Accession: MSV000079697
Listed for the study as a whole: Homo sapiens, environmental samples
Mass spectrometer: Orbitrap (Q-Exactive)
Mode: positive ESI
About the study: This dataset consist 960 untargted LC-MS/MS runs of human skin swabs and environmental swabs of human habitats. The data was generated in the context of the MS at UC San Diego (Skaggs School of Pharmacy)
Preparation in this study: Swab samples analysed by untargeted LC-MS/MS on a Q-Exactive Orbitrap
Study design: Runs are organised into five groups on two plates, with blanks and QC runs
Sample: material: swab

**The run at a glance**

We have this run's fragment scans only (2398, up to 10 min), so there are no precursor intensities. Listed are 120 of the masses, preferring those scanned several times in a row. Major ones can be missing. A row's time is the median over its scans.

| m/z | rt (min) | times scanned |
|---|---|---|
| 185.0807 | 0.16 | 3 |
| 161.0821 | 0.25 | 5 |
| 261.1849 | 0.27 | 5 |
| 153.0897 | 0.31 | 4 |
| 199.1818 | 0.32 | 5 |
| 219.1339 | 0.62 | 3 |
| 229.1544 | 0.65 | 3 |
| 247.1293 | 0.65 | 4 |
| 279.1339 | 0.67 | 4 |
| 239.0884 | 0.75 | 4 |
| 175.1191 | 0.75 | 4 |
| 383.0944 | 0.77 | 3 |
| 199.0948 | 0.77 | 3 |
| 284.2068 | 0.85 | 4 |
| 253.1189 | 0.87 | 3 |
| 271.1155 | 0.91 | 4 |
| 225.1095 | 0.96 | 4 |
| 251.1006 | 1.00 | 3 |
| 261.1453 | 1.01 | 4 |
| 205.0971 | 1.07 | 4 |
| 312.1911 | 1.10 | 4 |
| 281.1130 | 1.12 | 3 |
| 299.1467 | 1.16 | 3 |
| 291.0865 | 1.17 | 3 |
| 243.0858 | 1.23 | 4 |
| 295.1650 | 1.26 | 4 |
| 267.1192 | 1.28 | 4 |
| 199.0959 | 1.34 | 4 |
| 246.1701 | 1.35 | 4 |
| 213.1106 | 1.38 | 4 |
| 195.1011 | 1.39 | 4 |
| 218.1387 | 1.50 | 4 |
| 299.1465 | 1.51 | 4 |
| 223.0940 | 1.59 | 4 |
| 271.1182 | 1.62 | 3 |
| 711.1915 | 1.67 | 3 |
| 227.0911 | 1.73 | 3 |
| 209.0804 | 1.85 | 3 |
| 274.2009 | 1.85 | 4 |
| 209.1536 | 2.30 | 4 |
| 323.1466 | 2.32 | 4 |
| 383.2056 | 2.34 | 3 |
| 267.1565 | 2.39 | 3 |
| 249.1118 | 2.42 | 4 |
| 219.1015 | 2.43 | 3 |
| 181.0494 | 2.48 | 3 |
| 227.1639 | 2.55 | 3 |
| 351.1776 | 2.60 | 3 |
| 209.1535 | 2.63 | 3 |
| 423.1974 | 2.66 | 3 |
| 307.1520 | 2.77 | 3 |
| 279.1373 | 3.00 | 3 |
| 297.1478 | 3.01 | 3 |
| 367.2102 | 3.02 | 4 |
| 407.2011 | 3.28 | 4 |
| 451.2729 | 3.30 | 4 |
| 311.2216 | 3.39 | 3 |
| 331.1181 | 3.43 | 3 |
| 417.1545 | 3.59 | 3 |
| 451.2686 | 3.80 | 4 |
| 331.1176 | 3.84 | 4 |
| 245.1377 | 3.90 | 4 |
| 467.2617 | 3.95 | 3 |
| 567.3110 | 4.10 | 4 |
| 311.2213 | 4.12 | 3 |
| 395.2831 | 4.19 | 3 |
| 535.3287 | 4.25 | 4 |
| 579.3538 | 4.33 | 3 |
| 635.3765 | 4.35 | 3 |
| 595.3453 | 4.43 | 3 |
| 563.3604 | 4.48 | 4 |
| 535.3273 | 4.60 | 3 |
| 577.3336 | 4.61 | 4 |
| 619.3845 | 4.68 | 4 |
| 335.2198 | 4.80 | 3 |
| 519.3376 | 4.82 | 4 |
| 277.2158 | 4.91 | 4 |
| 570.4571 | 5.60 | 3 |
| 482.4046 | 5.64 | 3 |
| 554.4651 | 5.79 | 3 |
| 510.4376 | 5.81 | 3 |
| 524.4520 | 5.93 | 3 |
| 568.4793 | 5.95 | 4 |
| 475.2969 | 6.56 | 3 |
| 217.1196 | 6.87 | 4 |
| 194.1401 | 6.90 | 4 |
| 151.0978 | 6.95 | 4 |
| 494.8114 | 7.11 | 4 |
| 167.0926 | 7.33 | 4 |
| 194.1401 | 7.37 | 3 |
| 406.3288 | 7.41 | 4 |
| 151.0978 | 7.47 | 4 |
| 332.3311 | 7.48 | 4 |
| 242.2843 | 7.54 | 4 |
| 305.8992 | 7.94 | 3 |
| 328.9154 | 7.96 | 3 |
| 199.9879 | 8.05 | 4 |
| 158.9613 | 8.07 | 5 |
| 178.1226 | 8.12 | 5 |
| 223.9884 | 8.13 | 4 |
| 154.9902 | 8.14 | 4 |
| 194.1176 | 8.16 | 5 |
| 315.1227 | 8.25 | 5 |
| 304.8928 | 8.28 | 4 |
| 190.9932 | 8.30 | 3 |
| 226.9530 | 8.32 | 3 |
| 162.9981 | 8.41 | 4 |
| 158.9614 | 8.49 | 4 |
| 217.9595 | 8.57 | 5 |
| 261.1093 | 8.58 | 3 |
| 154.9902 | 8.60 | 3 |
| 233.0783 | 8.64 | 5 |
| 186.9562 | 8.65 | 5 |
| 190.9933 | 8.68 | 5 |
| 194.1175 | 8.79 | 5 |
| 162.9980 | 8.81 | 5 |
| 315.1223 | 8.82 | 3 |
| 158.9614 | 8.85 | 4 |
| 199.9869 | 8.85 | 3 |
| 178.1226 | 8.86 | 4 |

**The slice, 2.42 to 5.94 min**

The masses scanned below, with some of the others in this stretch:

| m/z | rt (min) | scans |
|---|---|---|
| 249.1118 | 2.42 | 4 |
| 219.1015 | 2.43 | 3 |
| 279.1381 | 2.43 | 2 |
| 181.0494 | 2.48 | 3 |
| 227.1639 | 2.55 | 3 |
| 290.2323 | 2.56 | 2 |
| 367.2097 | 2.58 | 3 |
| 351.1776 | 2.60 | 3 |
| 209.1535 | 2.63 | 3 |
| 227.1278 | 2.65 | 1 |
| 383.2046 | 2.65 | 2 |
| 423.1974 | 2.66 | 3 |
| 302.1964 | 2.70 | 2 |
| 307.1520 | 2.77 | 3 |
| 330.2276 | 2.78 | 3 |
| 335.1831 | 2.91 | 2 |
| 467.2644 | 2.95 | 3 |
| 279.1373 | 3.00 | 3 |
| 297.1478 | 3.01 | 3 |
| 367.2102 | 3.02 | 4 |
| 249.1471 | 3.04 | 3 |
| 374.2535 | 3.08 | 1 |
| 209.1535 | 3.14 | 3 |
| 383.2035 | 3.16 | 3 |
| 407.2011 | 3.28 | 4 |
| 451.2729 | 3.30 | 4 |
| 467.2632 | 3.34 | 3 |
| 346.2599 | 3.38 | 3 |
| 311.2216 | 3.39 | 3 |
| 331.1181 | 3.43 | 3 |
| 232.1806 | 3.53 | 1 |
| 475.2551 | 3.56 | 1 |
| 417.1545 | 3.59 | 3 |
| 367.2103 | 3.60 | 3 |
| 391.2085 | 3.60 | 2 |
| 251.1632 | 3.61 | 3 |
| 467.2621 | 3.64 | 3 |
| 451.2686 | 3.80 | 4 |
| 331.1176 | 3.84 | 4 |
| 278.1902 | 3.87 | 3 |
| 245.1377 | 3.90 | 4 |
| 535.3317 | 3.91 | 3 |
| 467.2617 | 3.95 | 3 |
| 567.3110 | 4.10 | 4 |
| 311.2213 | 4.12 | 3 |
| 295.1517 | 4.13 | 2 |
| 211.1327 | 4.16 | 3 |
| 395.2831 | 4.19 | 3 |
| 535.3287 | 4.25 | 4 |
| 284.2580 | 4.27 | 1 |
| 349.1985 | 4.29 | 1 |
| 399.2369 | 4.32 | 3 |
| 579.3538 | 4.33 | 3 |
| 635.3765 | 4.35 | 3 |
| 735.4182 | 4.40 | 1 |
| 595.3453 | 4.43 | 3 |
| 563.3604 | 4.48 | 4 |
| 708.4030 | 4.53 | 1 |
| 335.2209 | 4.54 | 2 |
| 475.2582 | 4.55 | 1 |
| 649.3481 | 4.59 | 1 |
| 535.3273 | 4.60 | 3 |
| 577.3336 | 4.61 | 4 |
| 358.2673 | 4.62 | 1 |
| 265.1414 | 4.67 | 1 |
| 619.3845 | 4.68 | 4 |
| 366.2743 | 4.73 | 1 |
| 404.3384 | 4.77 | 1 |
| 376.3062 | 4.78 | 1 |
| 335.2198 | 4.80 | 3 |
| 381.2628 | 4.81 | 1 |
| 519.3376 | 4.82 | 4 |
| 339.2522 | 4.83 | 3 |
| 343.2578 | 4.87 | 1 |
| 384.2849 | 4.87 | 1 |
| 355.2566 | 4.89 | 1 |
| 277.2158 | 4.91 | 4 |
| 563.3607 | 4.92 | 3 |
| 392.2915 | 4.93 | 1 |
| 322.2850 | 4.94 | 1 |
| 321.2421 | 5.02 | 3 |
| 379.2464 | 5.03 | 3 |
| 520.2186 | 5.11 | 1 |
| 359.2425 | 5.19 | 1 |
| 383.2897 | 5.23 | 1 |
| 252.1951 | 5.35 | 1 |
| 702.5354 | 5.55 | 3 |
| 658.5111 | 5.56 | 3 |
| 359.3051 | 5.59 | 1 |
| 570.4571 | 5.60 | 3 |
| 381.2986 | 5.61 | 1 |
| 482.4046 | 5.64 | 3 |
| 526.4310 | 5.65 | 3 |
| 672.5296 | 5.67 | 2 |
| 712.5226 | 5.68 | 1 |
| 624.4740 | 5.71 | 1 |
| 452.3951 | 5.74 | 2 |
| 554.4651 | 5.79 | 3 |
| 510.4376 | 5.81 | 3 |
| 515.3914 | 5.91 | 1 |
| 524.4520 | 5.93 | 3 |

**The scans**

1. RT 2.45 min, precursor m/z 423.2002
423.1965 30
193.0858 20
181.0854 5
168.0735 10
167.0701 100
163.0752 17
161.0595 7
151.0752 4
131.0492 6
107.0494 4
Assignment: [M+H]+ of C22H30O8; best candidate, uncertain: 5,5'-Dimethoxysecoisolariciresinol, COc1cc(CC(CO)C(CO)Cc2cc(OC)c(O)c(OC)c2)cc(OC)c1O. Confidence 0.55. Likely class: Dibenzylbutane lignans.
Possible structures for C22H30O8 [M+H]+ (probability): 5,5'-Dimethoxysecoisolariciresinol, COc1cc(CC(CO)C(CO)Cc2cc(OC)c(O)c(OC)c2)cc(OC)c1O 0.55; COc1cc(CC(O)C(O)CC(O)CCc2cc(OC)c(O)c(OC)c2)ccc1O 0.04; something else 0.41
Assigned peaks: 423.1965 precursor; 193.0858 C11H13O3+; 181.0854 C10H13O3+; 167.0701 C9H11O3+; 163.0752 C10H11O2+; 161.0595 C10H9O2+; 151.0752 C9H11O2+; 131.0492 C9H7O+; 107.0494 C7H7O+

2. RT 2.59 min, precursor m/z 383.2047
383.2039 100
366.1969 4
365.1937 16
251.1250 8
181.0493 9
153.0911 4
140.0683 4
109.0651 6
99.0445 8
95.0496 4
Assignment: Tentative composition C18H32NaO7+. Confidence 0.57.
Assigned peaks: 383.2039 precursor; 365.1937 C18H30NaO6+; 251.1250 C12H20NaO4+; 181.0493 C9H9O4+; 153.0911 C9H13O2+; 109.0651 C7H9O+; 99.0445 C5H7O2+; 95.0496 C6H7O+

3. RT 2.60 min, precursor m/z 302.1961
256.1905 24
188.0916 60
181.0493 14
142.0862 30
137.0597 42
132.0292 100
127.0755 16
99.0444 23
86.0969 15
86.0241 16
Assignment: Ion C15H28NO5+, likely [M+H]+ of C15H27NO5; structure open. Confidence 0.93. Likely class: Carboxylic acids and derivatives.
Assigned peaks: 256.1905 C14H26NO3+; 188.0916 C8H14NO4+; 142.0862 C7H12NO2+; 137.0597 C8H9O2+; 132.0292 C4H6NO4+; 127.0755 C7H11O2+; 99.0444 C5H7O2+; 86.0969 C5H12N+; 86.0241 C3H4NO2+

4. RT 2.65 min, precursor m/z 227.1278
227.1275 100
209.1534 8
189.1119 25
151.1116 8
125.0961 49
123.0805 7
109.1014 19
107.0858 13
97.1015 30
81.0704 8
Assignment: Composition C12H19O4+; not identified further. Confidence 1.00.
Assigned peaks: 227.1275 precursor; 189.1119 C9H17O4+; 151.1116 C10H15O+; 109.1014 C8H13+; 107.0858 C8H11+; 97.1015 C7H13+; 81.0704 C6H9+

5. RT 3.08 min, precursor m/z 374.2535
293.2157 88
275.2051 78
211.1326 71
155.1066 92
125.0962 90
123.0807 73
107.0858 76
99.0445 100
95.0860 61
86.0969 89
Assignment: Composition C19H36NO6+; not identified further. Confidence 0.93.
Assigned peaks: 211.1326 C12H19O3+; 155.1066 C9H15O2+; 107.0858 C8H11+; 99.0445 C5H7O2+; 95.0860 C7H11+

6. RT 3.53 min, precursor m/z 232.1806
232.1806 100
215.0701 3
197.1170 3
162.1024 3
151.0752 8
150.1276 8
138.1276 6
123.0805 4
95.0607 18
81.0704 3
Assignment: Tentative composition C14H22N3+. This spectrum alone may not be enough to confirm it. Confidence 0.82.
Assigned peaks: 232.1806 precursor; 162.1024 C9H12N3+; 150.1276 C10H16N+; 138.1276 C9H16N+; 95.0607 C5H7N2+; 81.0704 C6H9+

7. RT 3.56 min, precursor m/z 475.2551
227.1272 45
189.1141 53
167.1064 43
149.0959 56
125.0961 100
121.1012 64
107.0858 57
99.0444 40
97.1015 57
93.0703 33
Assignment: Low-mass fragments fit 121.1012 C9H13+, 107.0858 C8H11+, 99.0444 C5H7O2+, 97.1015 C7H13+, 93.0703 C7H9+. Ranked ion formulas (unconfirmed): C23H39O10+, score 0.28. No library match.

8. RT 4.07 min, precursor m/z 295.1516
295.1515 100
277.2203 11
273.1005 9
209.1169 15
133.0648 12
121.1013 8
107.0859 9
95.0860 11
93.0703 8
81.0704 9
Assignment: Composition C14H24NaO5+; not identified further. This ion alone may not settle the call. Confidence 0.92.
Assigned peaks: 295.1515 precursor; 209.1169 C12H17O3+; 133.0648 C9H9O+; 121.1013 C9H13+; 107.0859 C8H11+; 95.0860 C7H11+; 93.0703 C7H9+; 81.0704 C6H9+

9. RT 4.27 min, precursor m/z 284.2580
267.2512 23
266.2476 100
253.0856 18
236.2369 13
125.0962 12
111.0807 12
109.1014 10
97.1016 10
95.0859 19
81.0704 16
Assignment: Composition C17H34NO2+; not identified further. Confidence 0.95.
Assigned peaks: 266.2476 C17H32NO+; 236.2369 C16H30N+; 111.0807 C7H11O+; 109.1014 C8H13+; 97.1016 C7H13+; 95.0859 C7H11+; 81.0704 C6H9+

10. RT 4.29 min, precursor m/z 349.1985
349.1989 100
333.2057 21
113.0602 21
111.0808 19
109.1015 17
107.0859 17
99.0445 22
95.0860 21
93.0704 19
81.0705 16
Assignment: Composition C20H29O5+; not identified further. Confidence 0.99.
Assigned peaks: 349.1989 precursor; 113.0602 C6H9O2+; 111.0808 C7H11O+; 109.1015 C8H13+; 107.0859 C8H11+; 99.0445 C5H7O2+; 95.0860 C7H11+; 93.0704 C7H9+; 81.0705 C6H9+

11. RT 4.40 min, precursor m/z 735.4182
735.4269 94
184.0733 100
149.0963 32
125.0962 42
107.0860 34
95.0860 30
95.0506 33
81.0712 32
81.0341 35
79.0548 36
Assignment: Low-mass fragments fit 149.0963 C10H13O+, 107.0860 C8H11+, 95.0860 C7H11+, 81.0341 C5H5O+, 79.0548 C6H7+. Formula: undetermined. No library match.

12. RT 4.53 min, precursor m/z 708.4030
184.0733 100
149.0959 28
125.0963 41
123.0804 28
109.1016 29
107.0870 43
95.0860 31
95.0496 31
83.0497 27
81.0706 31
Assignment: Low-mass fragments fit 109.1016 C8H13+, 95.0860 C7H11+, 95.0496 C6H7O+, 83.0497 C5H7O+, 81.0706 C6H9+. Formula: undetermined. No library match.

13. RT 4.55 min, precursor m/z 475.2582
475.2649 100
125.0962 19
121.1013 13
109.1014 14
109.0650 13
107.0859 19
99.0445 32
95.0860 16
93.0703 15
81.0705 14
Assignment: Low-mass fragments fit 121.1013 C9H13+, 109.1014 C8H13+, 109.0650 C7H9O+, 107.0859 C8H11+, 99.0445 C5H7O2+, 95.0860 C7H11+, 93.0703 C7H9+, 81.0705 C6H9+. Formula: undetermined. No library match.

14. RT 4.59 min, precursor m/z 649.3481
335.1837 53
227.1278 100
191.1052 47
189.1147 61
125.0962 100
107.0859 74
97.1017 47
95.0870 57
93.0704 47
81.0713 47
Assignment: Low-mass fragments fit 107.0859 C8H11+, 97.1017 C7H13+, 93.0704 C7H9+. Formula: undetermined. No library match.

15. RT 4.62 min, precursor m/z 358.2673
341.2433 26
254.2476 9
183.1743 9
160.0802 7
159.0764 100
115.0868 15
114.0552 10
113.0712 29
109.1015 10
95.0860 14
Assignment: [M+H]+ of Citrulline-C12:0 (C18H35N3O4); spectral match. CCCCCCCCCCCC(=O)NC(CCCNC(N)=O)C(=O)O Chain, branch and double-bond positions are not determined.
Assigned peaks: 341.2433 C18H33N2O4+; 254.2476 C16H32NO+; 183.1743 C12H23O+; 159.0764 C6H11N2O3+; 115.0868 C5H11N2O+; 114.0552 C5H8NO2+; 113.0712 C5H9N2O+; 109.1015 C8H13+; 95.0860 C7H11+

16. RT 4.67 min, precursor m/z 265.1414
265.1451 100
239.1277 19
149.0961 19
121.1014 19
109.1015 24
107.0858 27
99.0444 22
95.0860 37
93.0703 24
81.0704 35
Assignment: Low-mass fragments fit 121.1014 C9H13+, 109.1015 C8H13+, 107.0858 C8H11+, 99.0444 C5H7O2+, 95.0860 C7H11+, 93.0703 C7H9+, 81.0704 C6H9+. Formula: undetermined. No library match.

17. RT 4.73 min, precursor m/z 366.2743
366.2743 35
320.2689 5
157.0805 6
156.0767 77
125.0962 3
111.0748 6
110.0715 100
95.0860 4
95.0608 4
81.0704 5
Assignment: Tentative composition C20H36N3O3+. Confidence 0.68.
Assigned peaks: 366.2743 precursor; 320.2689 C19H34N3O+; 156.0767 C6H10N3O2+; 110.0715 C5H8N3+; 95.0860 C7H11+; 81.0704 C6H9+

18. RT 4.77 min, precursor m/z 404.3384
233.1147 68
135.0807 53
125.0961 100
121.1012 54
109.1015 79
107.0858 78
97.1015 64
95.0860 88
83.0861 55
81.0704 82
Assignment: Low-mass fragments fit 135.0807 C9H11O+, 121.1012 C9H13+, 109.1015 C8H13+, 107.0858 C8H11+, 97.1015 C7H13+, 95.0860 C7H11+, 83.0861 C6H11+, 81.0704 C6H9+. Ranked ion formulas (unconfirmed): C22H46NO5+, score 0.41. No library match.

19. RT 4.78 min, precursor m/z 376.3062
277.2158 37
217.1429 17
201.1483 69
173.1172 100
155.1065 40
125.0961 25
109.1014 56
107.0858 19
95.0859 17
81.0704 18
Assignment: Ion C20H42NO5+, likely [M+NH4]+ of C20H38O5; structure open. Confidence 0.91.
Assigned peaks: 277.2158 C18H29O2+; 217.1429 C11H21O4+; 201.1483 C11H21O3+; 173.1172 C9H17O3+; 155.1065 C9H15O2+; 109.1014 C8H13+; 107.0858 C8H11+; 95.0859 C7H11+; 81.0704 C6H9+

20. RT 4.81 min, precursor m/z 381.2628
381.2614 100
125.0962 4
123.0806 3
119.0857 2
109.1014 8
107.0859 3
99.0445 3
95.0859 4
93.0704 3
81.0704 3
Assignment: Appears at about the same time as scan 19, and together they fit one molecule, C20H38O5, as [M+NH4]+ there and [M+Na]+ here. Without that clue: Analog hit: FA 18:3;O2 | [M+H-H2O]+ | delta +88.0524 | +C4H8O2. Ion formula C22H37O5+. The link is tentative.
Assigned peaks: 381.2614 precursor; 119.0857 C9H11+; 109.1014 C8H13+; 107.0859 C8H11+; 95.0859 C7H11+; 93.0704 C7H9+; 81.0704 C6H9+

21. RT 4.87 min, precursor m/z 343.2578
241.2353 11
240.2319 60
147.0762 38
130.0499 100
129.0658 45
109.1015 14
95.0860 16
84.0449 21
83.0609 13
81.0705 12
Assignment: Ion C18H35N2O4+, likely [M+H]+ of C18H34N2O4; structure open. Confidence 0.75.
Assigned peaks: 240.2319 C15H30NO+; 147.0762 C5H11N2O3+; 130.0499 C5H8NO3+; 129.0658 C5H9N2O2+; 109.1015 C8H13+; 95.0860 C7H11+; 84.0449 C4H6NO+; 83.0609 C4H7N2+; 81.0705 C6H9+

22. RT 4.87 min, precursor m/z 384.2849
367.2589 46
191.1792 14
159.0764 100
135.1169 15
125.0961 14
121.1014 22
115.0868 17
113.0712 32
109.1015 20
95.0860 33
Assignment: [M+H]+ of FA 14:1 amide of citrulline, C20H37N3O4; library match, given at the level the spectrum supports. Compound class: N-acyl amide.
Assigned peaks: 367.2589 C20H35N2O4+; 191.1792 C14H23+; 159.0764 C6H11N2O3+; 135.1169 C10H15+; 121.1014 C9H13+; 115.0868 C5H11N2O+; 113.0712 C5H9N2O+; 109.1015 C8H13+; 95.0860 C7H11+

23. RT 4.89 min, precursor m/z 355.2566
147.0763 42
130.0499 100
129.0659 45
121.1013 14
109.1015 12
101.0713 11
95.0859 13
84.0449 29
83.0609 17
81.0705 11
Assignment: Ion C19H35N2O4+, likely [M+H]+ of C19H34N2O4; structure open. Confidence 0.95. Likely class: Carboxylic acids and derivatives.
Assigned peaks: 147.0763 C5H11N2O3+; 130.0499 C5H8NO3+; 129.0659 C5H9N2O2+; 121.1013 C9H13+; 109.1015 C8H13+; 101.0713 C4H9N2O+; 95.0859 C7H11+; 84.0449 C4H6NO+; 83.0609 C4H7N2+; 81.0705 C6H9+

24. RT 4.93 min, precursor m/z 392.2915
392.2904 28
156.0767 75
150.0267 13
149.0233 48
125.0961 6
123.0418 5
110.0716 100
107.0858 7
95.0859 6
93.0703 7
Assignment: Tentative composition C22H38N3O3+. Confidence 0.77.
Assigned peaks: 392.2904 precursor; 156.0767 C6H10N3O2+; 149.0233 C8H5O3+; 110.0716 C5H8N3+; 107.0858 C8H11+; 95.0859 C7H11+; 93.0703 C7H9+

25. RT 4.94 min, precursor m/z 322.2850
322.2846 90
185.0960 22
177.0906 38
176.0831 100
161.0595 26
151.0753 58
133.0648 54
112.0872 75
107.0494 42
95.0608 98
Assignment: [M+H]+ of C19H35N3O; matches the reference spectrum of CCCCCCCCCCCCCC(=O)NCCc1c[nH]cn1. Chain, branch and double-bond positions are not determined.
Assigned peaks: 322.2846 precursor; 133.0648 C9H9O+; 112.0872 C5H10N3+; 107.0494 C7H7O+; 95.0608 C5H7N2+

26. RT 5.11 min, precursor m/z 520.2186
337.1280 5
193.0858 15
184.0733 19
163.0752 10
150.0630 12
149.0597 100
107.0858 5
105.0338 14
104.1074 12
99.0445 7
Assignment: Ion C26H34NO10+, likely [M+NH4]+ of C26H30O10; structure open. Confidence 0.93. Likely class: Benzene and substituted derivatives.
Possible structures for C26H30O10 [M+NH4]+ (probability): O=C(CCC(=O)OCCOCCOC(=O)c1ccccc1)OCCOCCOC(=O)c1ccccc1 (in silico) 0.23; something else 0.77
Assigned peaks: 337.1280 C17H21O7+; 193.0858 C11H13O3+; 163.0752 C10H11O2+; 149.0597 C9H9O2+; 107.0858 C8H11+; 105.0338 C7H5O+; 99.0445 C5H7O2+

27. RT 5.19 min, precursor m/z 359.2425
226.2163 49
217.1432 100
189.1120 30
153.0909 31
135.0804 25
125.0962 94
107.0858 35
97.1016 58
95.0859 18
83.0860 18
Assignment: Ion C19H35O6+, likely [M+H]+ of C19H34O6; structure open. Confidence 0.93. Likely class: Fatty Acyls.
Possible structures for C19H34O6 [M+H]+ (probability): CCOC(=O)CCCCCCCC(=O)OCCCCCCCC(=O)O (in silico) 0.15; CCOC(=O)CCCCCCCOC(=O)CCCCCCCC(=O)O (in silico) 0.04; something else 0.81
Assigned peaks: 217.1432 C11H21O4+; 189.1120 C9H17O4+; 153.0909 C9H13O2+; 135.0804 C9H11O+; 107.0858 C8H11+; 97.1016 C7H13+; 95.0859 C7H11+; 83.0860 C6H11+

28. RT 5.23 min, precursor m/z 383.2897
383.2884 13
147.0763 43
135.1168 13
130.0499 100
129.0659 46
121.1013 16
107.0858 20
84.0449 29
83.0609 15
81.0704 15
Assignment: A weak lead: FA 16:1 amide of glutamine, C21H38N2O4, [M+H]+. Confidence 0.56.
Assigned peaks: 383.2884 precursor; 147.0763 C5H11N2O3+; 135.1168 C10H15+; 130.0499 C5H8NO3+; 129.0659 C5H9N2O2+; 121.1013 C9H13+; 107.0858 C8H11+; 84.0449 C4H6NO+; 83.0609 C4H7N2+; 81.0704 C6H9+

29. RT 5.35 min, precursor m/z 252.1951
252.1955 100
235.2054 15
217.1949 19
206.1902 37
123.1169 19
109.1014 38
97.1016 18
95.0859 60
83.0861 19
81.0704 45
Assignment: Composition C15H26NO2+; not identified further. Confidence 1.00.
Assigned peaks: 252.1955 precursor; 206.1902 C14H24N+; 123.1169 C9H15+; 109.1014 C8H13+; 97.1016 C7H13+; 95.0859 C7H11+; 83.0861 C6H11+; 81.0704 C6H9+

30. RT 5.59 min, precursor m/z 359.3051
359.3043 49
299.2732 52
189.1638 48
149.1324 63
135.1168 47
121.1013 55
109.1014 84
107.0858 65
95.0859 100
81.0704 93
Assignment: Low-mass fragments fit 149.1324 C11H17+, 135.1168 C10H15+, 121.1013 C9H13+, 109.1014 C8H13+, 107.0858 C8H11+, 95.0859 C7H11+, 81.0704 C6H9+. Ranked ion formulas (unconfirmed): C23H39N2O+, score 0.41. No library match.

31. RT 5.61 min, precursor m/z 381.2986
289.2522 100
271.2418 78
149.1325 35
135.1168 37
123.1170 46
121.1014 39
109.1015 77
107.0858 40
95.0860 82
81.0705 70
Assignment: Low-mass fragments fit 149.1325 C11H17+, 135.1168 C10H15+, 123.1170 C9H15+, 121.1014 C9H13+, 109.1015 C8H13+, 107.0858 C8H11+, 95.0860 C7H11+, 81.0705 C6H9+. Formula: undetermined. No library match.

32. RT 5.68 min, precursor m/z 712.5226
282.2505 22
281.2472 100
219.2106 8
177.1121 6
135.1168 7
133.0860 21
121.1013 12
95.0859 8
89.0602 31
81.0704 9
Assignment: Ion C36H74NO12+, likely [M+NH4]+ of C36H70O12; structure open. Confidence 0.92. Likely class: Fatty Acyls.
Possible structures for C36H70O12 [M+NH4]+ (probability): CCCCCCC(O)CC=CCCCCCCCC(=O)OCCOCCOCCOCCOCCOCCOCCOCCOCCO (in silico) 0.07; CCCCCCC=CCCCCCCCC(=O)OCCOCCOCCOCCOCCOCCOCCOCCOCCOCCO (in silico) 0.03; something else 0.90
Assigned peaks: 281.2472 C18H33O2+; 219.2106 C16H27+; 177.1121 C8H17O4+; 135.1168 C10H15+; 133.0860 C6H13O3+; 121.1013 C9H13+; 95.0859 C7H11+; 89.0602 C4H9O2+; 81.0704 C6H9+

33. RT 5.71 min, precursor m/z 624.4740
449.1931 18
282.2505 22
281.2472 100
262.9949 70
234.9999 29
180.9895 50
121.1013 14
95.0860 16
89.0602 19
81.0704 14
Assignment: Low-mass fragments fit 121.1013 C9H13+, 95.0860 C7H11+, 89.0602 C4H9O2+, 81.0704 C6H9+. Formula: undetermined. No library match.

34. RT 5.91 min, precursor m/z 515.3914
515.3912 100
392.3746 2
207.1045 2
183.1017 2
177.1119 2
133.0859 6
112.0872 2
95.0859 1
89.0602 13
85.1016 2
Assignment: Ion C27H56NaO7+, likely [M+Na]+ of C27H56O7; structure open. Confidence 0.91. Likely class: Organooxygen compounds. This ion alone may not settle the call.
Assigned peaks: 515.3912 precursor; 183.1017 C10H15O3+; 95.0859 C7H11+; 85.1016 C6H13+

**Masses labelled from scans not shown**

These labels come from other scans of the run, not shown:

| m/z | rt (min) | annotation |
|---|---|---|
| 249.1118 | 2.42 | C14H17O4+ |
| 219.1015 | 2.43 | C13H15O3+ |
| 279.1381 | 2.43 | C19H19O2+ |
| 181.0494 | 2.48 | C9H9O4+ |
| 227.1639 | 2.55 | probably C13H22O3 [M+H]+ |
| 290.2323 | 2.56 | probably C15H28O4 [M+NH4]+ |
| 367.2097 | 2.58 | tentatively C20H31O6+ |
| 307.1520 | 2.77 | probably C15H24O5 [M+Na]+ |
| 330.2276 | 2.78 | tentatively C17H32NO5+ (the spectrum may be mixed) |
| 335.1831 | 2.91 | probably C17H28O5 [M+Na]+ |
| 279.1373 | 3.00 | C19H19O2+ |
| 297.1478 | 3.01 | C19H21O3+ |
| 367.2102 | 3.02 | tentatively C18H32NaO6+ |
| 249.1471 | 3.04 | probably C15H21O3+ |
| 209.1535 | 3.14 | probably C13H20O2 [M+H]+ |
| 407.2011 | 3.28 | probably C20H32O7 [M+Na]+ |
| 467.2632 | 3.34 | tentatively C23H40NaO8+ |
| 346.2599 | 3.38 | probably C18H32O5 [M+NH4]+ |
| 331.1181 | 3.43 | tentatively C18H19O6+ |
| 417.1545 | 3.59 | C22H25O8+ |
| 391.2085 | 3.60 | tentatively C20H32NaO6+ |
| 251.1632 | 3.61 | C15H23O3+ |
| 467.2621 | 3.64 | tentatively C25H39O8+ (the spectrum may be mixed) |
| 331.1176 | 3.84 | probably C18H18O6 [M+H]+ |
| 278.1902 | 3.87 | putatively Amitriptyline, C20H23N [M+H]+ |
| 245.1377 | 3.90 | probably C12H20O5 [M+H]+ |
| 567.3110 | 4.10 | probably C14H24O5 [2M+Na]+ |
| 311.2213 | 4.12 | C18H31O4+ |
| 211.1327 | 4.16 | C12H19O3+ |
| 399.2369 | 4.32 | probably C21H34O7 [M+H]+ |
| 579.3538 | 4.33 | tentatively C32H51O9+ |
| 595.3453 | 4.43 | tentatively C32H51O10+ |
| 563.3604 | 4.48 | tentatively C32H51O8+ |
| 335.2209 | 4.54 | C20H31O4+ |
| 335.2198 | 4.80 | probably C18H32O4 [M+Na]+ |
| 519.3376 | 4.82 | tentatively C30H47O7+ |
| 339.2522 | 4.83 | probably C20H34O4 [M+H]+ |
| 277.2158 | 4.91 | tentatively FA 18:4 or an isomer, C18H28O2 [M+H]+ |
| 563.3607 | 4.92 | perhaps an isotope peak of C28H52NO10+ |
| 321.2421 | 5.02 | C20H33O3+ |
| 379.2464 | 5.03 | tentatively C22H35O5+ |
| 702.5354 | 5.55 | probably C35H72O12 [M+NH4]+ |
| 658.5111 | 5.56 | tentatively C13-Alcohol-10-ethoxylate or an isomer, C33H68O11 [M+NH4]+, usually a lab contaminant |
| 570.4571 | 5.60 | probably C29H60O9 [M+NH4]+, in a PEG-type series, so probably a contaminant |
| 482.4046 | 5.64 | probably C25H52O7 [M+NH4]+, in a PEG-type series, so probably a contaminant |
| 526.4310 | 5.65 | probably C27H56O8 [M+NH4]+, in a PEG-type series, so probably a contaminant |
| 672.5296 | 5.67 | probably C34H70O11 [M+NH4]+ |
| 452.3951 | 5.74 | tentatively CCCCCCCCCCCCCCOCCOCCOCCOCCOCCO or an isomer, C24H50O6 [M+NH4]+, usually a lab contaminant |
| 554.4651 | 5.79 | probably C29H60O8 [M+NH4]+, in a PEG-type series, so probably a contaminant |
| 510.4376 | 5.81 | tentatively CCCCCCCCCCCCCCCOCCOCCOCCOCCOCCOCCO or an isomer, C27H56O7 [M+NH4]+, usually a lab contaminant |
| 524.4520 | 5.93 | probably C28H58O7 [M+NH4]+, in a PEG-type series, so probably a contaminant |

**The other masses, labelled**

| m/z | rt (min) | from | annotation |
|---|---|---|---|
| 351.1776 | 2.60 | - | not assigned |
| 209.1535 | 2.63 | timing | probably [M+H-H2O]+ of the molecule that gives 227.1639 (C13H22O3) |
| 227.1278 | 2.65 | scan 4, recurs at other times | C12H19O4+ (perhaps background, or a peak's tail) |
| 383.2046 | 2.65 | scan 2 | tentatively C18H32NaO7+ |
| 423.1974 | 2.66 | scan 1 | tentatively 5,5'-Dimethoxysecoisolariciresinol, C22H30O8 [M+H]+ |
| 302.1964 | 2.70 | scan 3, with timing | probably [M+NH4]+ of the molecule that gives 307.1520 (C15H24O5) |
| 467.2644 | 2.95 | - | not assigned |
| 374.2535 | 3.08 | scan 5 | C19H36NO6+ |
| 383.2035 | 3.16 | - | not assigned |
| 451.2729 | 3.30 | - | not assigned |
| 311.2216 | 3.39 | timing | probably [M+H-H2O]+ of the molecule that gives 346.2599 (C18H32O5) |
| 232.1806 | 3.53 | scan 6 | tentatively C14H22N3+ |
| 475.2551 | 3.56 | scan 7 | not assigned |
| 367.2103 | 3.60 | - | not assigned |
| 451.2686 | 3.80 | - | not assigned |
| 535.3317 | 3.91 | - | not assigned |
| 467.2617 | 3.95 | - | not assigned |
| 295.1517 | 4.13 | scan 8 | probably C14H24NaO5+ |
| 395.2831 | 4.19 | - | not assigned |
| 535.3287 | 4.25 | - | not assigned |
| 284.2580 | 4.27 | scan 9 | C17H34NO2+ |
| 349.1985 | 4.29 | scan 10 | C20H29O5+ |
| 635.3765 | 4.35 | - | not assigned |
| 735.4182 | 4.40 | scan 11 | not assigned |
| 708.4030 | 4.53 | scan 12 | not assigned |
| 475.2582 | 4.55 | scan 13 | not assigned |
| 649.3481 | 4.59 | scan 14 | not assigned |
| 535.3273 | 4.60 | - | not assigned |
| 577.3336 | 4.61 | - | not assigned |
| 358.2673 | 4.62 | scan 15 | putatively Citrulline-C12:0 or an isomer, C18H35N3O4 [M+H]+ |
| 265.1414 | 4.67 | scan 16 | not assigned |
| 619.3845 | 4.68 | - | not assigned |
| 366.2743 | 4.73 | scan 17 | tentatively C20H36N3O3+ |
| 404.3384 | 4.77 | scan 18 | not assigned |
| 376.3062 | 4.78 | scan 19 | probably C20H38O5 [M+NH4]+ |
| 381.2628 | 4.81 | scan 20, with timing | C22H37O5+, though it may just be [M+Na]+ of the molecule that gives 376.3062 (C20H38O5) |
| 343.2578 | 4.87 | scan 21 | probably C18H34N2O4 [M+H]+ |
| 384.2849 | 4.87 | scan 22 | putatively FA 14:1 amide of citrulline, C20H37N3O4 [M+H]+ |
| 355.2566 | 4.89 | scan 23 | probably C19H34N2O4 [M+H]+ |
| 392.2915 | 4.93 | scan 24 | tentatively C22H38N3O3+ |
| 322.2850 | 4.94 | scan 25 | putatively CCCCCCCCCCCCCC(=O)NCCc1c[nH]cn1 or an isomer, C19H35N3O [M+H]+ |
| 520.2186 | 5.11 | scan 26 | probably C26H30O10 [M+NH4]+ |
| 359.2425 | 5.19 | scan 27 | probably C19H34O6 [M+H]+ |
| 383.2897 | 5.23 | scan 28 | tentatively FA 16:1 amide of glutamine, C21H38N2O4 [M+H]+ |
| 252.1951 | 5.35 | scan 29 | C15H26NO2+ |
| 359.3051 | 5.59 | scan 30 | not assigned |
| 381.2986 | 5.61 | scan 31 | not assigned |
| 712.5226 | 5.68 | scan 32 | probably C36H70O12 [M+NH4]+ |
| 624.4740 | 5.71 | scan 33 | not assigned |
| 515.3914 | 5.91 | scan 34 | probably C27H56O7 [M+Na]+ |

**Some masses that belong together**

- At 2.55 min, 2 masses probably come from one molecule, C13H22O3: 227.1639 [M+H]+ and 209.1535 [M+H-H2O]+.
- At 2.77 min, 2 masses probably come from one molecule, C15H24O5: 307.1520 [M+Na]+ and 302.1964 [M+NH4]+.
- At 3.38 min, 2 masses probably come from one molecule, C18H32O5: 346.2599 [M+NH4]+ and 311.2216 [M+H-H2O]+.